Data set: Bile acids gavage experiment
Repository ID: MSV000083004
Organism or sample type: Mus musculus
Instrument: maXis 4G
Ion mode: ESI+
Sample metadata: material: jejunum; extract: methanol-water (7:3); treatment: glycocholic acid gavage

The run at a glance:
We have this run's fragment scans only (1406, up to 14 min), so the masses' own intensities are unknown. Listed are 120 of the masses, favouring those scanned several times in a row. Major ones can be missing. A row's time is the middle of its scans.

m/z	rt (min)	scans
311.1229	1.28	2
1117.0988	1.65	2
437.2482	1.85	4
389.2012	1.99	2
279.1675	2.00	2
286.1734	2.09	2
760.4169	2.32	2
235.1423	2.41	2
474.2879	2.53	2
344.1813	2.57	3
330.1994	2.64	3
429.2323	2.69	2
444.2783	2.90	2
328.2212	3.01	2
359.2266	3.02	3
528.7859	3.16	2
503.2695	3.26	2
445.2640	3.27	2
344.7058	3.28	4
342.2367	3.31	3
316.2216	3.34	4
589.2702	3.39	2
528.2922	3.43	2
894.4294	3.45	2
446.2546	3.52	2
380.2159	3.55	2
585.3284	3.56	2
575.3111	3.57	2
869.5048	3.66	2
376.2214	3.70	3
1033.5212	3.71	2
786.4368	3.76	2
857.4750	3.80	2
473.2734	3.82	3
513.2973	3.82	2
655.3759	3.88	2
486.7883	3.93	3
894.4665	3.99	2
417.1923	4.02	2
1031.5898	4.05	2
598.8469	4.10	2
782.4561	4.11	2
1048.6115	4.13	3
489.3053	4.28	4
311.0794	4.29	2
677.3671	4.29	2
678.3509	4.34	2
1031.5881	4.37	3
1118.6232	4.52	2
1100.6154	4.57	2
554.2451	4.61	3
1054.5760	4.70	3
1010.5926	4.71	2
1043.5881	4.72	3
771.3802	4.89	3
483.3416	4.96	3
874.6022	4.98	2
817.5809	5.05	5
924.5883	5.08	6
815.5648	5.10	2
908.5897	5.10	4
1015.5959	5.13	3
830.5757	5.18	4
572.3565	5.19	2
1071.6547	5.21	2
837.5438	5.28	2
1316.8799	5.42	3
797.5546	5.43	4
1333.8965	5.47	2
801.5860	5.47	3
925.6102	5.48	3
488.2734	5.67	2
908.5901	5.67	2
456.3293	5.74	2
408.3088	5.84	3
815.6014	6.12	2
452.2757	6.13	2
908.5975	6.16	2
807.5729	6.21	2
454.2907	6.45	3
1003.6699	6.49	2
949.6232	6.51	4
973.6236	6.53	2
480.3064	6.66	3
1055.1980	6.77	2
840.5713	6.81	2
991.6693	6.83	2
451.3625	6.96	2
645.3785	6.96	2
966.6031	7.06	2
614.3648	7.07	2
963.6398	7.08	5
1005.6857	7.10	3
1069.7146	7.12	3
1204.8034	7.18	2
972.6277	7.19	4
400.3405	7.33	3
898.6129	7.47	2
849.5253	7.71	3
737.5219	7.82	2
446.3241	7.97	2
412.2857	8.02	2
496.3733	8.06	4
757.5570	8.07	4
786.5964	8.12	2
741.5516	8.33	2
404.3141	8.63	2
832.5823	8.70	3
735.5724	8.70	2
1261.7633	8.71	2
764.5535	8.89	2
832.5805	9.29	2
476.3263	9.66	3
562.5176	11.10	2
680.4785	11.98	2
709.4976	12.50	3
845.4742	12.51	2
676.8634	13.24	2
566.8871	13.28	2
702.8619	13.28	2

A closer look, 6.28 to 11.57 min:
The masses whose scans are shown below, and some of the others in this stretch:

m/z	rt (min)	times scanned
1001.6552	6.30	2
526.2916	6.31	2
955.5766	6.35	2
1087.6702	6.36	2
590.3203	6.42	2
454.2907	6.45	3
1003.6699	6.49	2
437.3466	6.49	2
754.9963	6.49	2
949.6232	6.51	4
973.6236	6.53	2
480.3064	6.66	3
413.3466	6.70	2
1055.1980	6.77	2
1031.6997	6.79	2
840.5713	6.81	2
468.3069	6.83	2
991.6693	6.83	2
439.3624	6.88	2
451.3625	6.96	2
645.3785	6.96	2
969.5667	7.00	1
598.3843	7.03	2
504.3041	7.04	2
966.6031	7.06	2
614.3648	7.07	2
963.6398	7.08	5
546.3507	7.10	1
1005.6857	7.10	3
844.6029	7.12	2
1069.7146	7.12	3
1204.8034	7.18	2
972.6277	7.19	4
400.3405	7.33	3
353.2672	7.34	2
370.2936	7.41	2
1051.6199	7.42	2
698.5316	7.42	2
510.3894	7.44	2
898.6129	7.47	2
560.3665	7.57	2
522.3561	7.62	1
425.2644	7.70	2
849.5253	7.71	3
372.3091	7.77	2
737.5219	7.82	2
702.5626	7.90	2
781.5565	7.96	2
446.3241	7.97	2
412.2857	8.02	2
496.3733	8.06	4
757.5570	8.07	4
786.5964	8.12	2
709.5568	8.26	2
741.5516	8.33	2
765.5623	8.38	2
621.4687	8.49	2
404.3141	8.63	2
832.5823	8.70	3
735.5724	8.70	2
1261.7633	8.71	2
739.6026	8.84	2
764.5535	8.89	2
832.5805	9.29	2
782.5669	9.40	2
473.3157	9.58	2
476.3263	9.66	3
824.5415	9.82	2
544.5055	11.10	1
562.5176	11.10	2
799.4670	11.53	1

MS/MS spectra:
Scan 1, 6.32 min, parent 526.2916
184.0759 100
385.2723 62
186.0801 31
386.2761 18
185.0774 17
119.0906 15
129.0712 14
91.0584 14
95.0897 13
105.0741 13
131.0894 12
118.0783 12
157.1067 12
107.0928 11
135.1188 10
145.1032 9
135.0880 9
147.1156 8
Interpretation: Ion formula C27H45NO7P+; adduct and structure open.

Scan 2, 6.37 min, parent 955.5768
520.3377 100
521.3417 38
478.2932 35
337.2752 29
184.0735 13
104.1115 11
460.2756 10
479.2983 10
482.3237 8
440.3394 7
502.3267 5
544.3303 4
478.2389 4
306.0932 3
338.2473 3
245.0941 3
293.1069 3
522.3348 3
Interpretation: Best ion formula, uncertain: C46H89N2O14P2+. A better scan would help confirm this. Much of the strong signal is not assigned to this ion.

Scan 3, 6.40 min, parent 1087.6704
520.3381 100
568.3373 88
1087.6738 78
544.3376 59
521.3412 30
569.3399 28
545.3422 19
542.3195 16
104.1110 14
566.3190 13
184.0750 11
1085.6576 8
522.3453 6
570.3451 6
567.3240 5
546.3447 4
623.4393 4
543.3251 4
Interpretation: Ion formula C56H101N2O14P2+; adduct and structure open. A better scan would help confirm this. Much of the strong signal is not assigned to this ion.

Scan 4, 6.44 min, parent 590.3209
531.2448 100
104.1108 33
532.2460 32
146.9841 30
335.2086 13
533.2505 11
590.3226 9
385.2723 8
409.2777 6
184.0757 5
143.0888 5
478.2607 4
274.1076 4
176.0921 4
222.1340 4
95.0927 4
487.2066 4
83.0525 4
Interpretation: Ion formula C30H50NNaO7P+; adduct and structure open.

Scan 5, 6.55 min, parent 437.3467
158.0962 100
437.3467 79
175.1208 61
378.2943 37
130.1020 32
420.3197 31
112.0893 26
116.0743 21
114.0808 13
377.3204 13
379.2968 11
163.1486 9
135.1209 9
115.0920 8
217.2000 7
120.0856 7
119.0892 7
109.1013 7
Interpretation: Ion formula C24H45N4O3+; adduct and structure open. Estimated probability 0.90. Class: Carboxylic acids and derivatives. A better scan would help confirm this.
Peak assignments: 109.1013 = C8H13+ | 158.0962 = C11H12N+ | 163.1486 = C12H19+ | 437.3467 = C24H45N4O3+ (precursor)

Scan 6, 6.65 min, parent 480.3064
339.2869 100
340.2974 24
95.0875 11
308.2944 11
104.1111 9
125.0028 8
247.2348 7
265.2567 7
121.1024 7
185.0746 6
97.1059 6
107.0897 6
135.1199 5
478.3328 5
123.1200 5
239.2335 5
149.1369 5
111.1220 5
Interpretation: Ion formula C23H47NO7P+; adduct and structure open. A better scan would help confirm this.

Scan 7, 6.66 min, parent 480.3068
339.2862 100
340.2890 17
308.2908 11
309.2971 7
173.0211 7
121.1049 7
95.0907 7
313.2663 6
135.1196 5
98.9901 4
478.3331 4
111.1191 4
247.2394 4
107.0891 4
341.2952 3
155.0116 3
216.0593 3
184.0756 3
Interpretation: Ion formula C23H47NO7P+; adduct and structure open. A better scan would help confirm this.

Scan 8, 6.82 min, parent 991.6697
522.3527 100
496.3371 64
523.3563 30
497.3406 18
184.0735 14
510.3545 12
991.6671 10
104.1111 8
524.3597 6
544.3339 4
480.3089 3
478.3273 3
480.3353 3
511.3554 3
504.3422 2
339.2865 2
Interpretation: Best ion formula, uncertain: C48H101N2O14P2+. Another ion of the same compound would help confirm this. Much of the strong signal is not assigned to this ion.

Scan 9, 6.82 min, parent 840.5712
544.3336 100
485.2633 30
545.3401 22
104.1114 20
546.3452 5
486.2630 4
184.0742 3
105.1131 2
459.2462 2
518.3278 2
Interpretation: Best ion formula, uncertain: C44H84NNaO10P+. Another ion of the same compound would help confirm this.

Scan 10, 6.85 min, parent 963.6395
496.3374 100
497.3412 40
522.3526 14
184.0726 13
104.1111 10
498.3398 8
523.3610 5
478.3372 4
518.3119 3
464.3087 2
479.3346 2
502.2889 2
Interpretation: Best ion formula, uncertain: C46H97N2O14P2+. A better scan would help confirm this. Estimated probability 0.63.

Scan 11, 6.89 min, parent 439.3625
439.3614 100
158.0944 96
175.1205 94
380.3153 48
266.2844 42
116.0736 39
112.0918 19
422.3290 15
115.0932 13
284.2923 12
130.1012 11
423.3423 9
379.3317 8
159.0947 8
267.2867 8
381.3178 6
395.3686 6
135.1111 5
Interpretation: Candidate ion formulas, none certain: C24H47N4O3+, score 0.13.

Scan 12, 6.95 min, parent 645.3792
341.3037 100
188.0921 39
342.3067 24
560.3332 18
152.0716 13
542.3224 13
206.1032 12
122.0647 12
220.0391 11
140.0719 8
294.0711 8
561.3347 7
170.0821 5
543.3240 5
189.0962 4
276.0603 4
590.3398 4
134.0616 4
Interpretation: Small ions: 170.0821 C8H12NO3+, 152.0716 C8H10NO2+, 140.0719 C7H10NO2+.

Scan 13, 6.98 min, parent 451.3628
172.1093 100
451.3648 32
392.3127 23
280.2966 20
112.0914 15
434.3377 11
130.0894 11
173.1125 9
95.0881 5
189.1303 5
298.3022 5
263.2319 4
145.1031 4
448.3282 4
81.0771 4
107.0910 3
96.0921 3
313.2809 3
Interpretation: Ion formula C25H47N4O3+; adduct and structure open. A better scan would help confirm this. Estimated probability 0.91.
Candidates for C25H46N4O3 [M+H]+, with the chance of each: CCCCCC=CCC=CCCCCCCCCCC(=O)NC(CCN=C(N)N)C(=O)O, p=6% | none of these, p=94%
Peak assignments: 172.1093 = C7H14N3O2+ | 434.3377 = C25H44N3O3+ (loss of NH3) | 451.3648 = C25H47N4O3+ (precursor)

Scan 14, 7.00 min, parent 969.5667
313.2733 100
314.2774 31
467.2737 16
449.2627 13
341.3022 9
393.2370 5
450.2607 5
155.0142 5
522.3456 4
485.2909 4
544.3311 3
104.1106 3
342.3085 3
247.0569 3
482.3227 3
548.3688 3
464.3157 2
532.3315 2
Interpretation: Likely the lipid LPG 16:0 (C22H45O9P, [2M+H]+). Another ion of the same compound would help confirm this. Estimated probability 0.71.
Peak assignments: 313.2733 = C19H37O3+

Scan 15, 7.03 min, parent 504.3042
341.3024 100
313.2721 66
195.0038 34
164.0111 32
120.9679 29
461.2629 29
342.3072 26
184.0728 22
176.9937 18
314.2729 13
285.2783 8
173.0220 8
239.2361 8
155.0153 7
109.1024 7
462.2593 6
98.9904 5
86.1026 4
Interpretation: Ion formula C23H48NNaO7P+; adduct and structure open.

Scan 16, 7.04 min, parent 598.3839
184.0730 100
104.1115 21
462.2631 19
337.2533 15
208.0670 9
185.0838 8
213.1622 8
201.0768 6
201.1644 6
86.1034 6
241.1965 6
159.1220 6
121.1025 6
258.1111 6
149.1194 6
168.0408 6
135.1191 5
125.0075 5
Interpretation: Likely the lipid LPC 24:5 (C32H56NO7P, [M+H]+). Estimated probability 0.76.
Peak assignments: 121.1025 = C9H13+ | 184.0730 = C5H15NO4P+ | 201.1644 = C15H21+ | 241.1965 = C18H25+ | 258.1111 = C8H21NO6P+ | 462.2631 = C22H41NO7P+

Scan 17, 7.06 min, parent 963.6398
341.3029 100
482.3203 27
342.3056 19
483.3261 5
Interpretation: Best ion formula, uncertain: C46H97N2O14P2+.

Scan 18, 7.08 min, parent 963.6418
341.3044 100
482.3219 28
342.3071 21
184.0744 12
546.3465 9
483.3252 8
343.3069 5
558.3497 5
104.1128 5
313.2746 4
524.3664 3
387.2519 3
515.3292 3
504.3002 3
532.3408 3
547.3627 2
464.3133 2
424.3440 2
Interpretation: Best ion formula, uncertain: C46H97N2O14P2+. Estimated probability 0.75. Class: Glycerophospholipids.
Peak assignments: 184.0744 = C5H15NO4P+ | 313.2746 = C19H37O3+ | 341.3044 = C21H41O3+

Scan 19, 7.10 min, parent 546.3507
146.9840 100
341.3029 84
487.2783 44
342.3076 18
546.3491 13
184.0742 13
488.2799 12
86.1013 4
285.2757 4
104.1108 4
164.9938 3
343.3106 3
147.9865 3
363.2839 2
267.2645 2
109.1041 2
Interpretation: Likely the lipid LPC 18:0 (C26H54NO7P, [M+Na]+). Estimated probability 0.76.
Peak assignments: 146.9840 = C4H4O4P+ | 487.2783 = C23H45NaO7P+ (loss of C3H9N) | 546.3491 = C26H54NNaO7P+ (precursor)

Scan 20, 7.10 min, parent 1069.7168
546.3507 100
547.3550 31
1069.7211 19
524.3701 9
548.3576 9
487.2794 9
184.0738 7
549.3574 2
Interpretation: Comes out with scan 19, and the two masses fit one molecule, C26H54NO7P, as [M+Na]+ there and [2M+Na]+ here. The ion is then C52H108N2NaO14P2+.

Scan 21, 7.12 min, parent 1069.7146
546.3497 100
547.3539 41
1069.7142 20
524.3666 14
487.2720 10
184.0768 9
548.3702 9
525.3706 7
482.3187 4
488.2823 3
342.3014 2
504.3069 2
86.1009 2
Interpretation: Comes out with scan 19, and together they fit one molecule, C26H54NO7P, as [M+Na]+ there and [2M+Na]+ here. So this ion is probably C52H108N2NaO14P2+.

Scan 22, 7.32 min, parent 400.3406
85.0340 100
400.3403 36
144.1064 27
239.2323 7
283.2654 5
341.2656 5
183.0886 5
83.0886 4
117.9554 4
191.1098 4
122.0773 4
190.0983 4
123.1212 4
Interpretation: Best ion formula, uncertain: C23H46NO4+. Much of the strong signal is not assigned to this ion.

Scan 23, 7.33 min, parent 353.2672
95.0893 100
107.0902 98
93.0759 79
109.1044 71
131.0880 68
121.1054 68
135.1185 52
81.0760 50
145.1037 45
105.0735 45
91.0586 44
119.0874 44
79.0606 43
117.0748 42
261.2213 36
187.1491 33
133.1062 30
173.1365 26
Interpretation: Best ion formula, uncertain: C21H37O4+. A better scan would help confirm this. Much of the strong signal is not assigned to this ion.

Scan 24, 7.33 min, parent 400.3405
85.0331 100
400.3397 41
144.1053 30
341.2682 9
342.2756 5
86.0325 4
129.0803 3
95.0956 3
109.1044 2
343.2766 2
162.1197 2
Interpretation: Ion formula C23H46NO4+; adduct and structure open. A better scan would help confirm this. Much of the strong signal is not assigned to this ion.

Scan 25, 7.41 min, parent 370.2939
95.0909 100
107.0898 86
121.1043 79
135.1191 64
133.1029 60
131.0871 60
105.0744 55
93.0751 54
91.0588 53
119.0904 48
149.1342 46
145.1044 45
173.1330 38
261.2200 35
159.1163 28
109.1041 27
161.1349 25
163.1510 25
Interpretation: Ion formula C21H40NO4+; adduct and structure open. A better scan would help confirm this. Much of the strong signal is not assigned to this ion.

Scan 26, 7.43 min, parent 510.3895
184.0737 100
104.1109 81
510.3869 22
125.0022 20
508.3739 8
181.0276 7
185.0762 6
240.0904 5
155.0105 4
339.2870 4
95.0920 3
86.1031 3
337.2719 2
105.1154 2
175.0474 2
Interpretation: A weak lead: LPC O-18:0, C26H56NO6P, [M+H]+. A better scan would help confirm this. Estimated probability 0.52.
Peak assignments: 155.0105 = C3H8O5P+ | 181.0276 = C5H10O5P+ | 184.0737 = C5H15NO4P+

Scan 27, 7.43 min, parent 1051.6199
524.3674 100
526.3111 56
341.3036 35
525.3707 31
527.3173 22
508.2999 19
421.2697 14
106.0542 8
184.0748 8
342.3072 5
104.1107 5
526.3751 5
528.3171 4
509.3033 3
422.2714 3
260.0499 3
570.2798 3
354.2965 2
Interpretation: Best ion formula, uncertain: C48H97N2O18P2+. Much of the strong signal is not assigned to this ion.

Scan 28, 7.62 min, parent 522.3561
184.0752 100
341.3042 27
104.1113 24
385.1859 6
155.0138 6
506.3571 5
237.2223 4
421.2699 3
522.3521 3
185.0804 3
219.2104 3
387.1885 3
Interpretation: Best ion formula, uncertain: C26H53NO7P+. Estimated probability 0.85. Class: Glycerophospholipids. A better scan would help confirm this.
Peak assignments: 184.0752 = C12H10NO+ | 237.2223 = C16H29O+ | 341.3042 = C21H41O3+ | 522.3521 = C26H53NO7P+ (precursor)

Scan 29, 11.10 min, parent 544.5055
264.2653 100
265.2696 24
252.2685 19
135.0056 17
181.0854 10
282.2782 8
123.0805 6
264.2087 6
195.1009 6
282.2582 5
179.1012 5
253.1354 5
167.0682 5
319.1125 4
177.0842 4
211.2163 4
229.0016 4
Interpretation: Best ion formula, uncertain: C36H66NO2+. Another ion of the same compound would help confirm this. Much of the strong signal is not assigned to this ion.

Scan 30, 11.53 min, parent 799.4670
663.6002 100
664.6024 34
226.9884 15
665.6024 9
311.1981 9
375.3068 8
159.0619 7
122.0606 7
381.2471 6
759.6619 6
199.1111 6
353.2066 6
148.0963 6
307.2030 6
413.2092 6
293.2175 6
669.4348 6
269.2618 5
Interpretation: Small ions: 148.0963 C6H14NO3+, 122.0606 C7H8NO+.

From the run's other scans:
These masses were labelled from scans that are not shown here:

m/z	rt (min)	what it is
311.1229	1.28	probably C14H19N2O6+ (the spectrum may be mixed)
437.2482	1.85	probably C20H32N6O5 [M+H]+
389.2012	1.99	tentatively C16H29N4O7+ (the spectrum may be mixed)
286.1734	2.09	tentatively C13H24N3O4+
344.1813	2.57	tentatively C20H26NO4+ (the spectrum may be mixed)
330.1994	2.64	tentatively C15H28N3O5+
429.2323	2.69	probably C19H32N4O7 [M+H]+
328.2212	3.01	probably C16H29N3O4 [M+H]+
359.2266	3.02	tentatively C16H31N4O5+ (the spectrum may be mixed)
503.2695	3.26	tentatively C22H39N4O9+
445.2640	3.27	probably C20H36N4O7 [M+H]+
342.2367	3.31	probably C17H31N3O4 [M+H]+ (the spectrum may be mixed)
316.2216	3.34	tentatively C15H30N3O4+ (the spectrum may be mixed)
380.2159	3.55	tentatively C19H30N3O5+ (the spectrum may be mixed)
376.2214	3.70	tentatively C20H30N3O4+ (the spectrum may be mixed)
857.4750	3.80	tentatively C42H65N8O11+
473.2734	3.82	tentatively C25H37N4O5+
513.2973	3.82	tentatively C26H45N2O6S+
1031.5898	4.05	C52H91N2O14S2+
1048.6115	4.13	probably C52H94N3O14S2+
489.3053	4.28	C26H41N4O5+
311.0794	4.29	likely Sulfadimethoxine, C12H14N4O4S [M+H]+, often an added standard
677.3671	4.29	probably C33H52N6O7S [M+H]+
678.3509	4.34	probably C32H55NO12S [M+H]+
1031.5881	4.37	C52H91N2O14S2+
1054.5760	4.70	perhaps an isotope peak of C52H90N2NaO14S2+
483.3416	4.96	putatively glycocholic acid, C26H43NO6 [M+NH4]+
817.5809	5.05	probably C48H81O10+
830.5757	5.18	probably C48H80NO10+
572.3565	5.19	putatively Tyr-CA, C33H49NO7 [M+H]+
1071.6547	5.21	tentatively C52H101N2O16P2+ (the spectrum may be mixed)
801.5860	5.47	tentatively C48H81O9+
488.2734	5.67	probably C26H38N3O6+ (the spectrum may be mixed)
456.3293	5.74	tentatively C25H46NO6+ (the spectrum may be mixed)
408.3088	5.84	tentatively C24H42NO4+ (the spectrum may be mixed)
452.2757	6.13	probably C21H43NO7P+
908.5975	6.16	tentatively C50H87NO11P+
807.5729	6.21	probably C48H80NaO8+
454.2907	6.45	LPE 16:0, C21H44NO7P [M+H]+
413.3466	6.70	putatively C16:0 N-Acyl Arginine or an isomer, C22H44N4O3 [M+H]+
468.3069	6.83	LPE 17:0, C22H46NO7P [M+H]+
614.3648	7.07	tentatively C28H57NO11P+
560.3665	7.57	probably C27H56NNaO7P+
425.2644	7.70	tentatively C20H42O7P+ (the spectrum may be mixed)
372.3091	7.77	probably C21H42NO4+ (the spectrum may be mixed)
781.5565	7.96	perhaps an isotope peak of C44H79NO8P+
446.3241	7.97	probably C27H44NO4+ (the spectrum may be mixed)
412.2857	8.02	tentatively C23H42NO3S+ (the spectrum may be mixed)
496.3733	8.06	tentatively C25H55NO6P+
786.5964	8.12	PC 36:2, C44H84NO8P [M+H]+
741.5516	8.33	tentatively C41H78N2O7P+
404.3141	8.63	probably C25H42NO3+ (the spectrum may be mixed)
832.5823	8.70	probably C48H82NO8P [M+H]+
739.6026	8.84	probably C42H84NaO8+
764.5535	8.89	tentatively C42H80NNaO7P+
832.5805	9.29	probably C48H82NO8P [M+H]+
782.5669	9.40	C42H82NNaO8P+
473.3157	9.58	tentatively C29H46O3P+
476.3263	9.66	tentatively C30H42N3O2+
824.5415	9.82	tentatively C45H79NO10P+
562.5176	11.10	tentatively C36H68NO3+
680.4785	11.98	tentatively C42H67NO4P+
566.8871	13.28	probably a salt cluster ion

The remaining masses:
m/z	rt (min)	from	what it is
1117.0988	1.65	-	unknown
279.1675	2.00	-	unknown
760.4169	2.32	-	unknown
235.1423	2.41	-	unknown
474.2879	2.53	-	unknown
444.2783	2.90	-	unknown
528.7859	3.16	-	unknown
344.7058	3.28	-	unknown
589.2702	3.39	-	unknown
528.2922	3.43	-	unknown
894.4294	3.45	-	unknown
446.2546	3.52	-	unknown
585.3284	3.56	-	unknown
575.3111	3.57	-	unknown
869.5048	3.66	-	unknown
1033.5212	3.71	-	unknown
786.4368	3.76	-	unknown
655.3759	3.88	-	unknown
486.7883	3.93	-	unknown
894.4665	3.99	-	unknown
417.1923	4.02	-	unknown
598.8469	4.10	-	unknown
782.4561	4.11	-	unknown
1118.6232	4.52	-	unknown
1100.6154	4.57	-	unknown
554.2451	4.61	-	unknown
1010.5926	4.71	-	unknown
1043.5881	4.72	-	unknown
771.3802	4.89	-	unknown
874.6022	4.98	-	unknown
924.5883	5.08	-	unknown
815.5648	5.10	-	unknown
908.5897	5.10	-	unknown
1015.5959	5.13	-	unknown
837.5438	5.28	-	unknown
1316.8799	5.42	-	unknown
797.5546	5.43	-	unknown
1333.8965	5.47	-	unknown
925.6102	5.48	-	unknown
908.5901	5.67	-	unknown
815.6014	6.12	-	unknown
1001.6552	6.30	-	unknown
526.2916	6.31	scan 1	probably C27H45NO7P+
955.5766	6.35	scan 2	tentatively C46H89N2O14P2+ (the spectrum may be mixed)
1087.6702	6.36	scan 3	probably C56H101N2O14P2+ (the spectrum may be mixed)
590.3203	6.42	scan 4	probably C30H50NNaO7P+
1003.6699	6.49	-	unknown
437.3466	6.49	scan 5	probably C24H45N4O3+
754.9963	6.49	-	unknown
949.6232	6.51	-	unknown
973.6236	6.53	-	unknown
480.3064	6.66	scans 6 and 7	probably C23H47NO7P+
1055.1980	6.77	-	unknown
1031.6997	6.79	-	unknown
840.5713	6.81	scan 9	tentatively C44H84NNaO10P+
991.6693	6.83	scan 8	tentatively C48H101N2O14P2+ (the spectrum may be mixed)
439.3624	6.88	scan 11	unknown
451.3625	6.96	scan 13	probably C25H47N4O3+
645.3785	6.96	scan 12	unknown
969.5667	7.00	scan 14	likely LPG 16:0, C22H45O9P [2M+H]+
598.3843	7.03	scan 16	likely LPC 24:5, C32H56NO7P [M+H]+
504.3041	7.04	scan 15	probably C23H48NNaO7P+
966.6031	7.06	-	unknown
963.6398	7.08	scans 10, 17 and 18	tentatively C46H97N2O14P2+
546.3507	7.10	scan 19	likely LPC 18:0, C26H54NO7P [M+Na]+
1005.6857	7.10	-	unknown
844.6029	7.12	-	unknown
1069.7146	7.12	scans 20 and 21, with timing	probably [2M+Na]+ of the molecule that gives 546.3507 (likely LPC 18:0)
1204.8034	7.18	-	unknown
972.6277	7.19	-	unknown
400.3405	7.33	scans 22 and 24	tentatively C23H46NO4+ (the spectrum may be mixed)
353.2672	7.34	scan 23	tentatively C21H37O4+ (the spectrum may be mixed)
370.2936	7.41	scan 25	probably C21H40NO4+ (the spectrum may be mixed)
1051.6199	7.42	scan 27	tentatively C48H97N2O18P2+ (the spectrum may be mixed)
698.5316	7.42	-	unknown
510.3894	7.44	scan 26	tentatively LPC O-18:0, C26H56NO6P [M+H]+
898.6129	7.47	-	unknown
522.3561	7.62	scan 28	tentatively C26H53NO7P+
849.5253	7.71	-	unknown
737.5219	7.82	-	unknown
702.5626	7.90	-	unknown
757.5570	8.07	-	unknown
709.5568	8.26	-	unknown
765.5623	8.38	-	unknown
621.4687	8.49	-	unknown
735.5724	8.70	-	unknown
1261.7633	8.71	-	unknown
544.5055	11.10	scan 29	tentatively C36H66NO2+ (the spectrum may be mixed)
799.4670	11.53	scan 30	unknown
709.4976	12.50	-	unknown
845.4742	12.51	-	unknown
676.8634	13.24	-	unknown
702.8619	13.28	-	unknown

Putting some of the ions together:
- At 7.10 min, 2 masses probably come from one molecule, likely LPC 18:0 (C26H54NO7P): 546.3507 [M+Na]+ and 1069.7146 [2M+Na]+.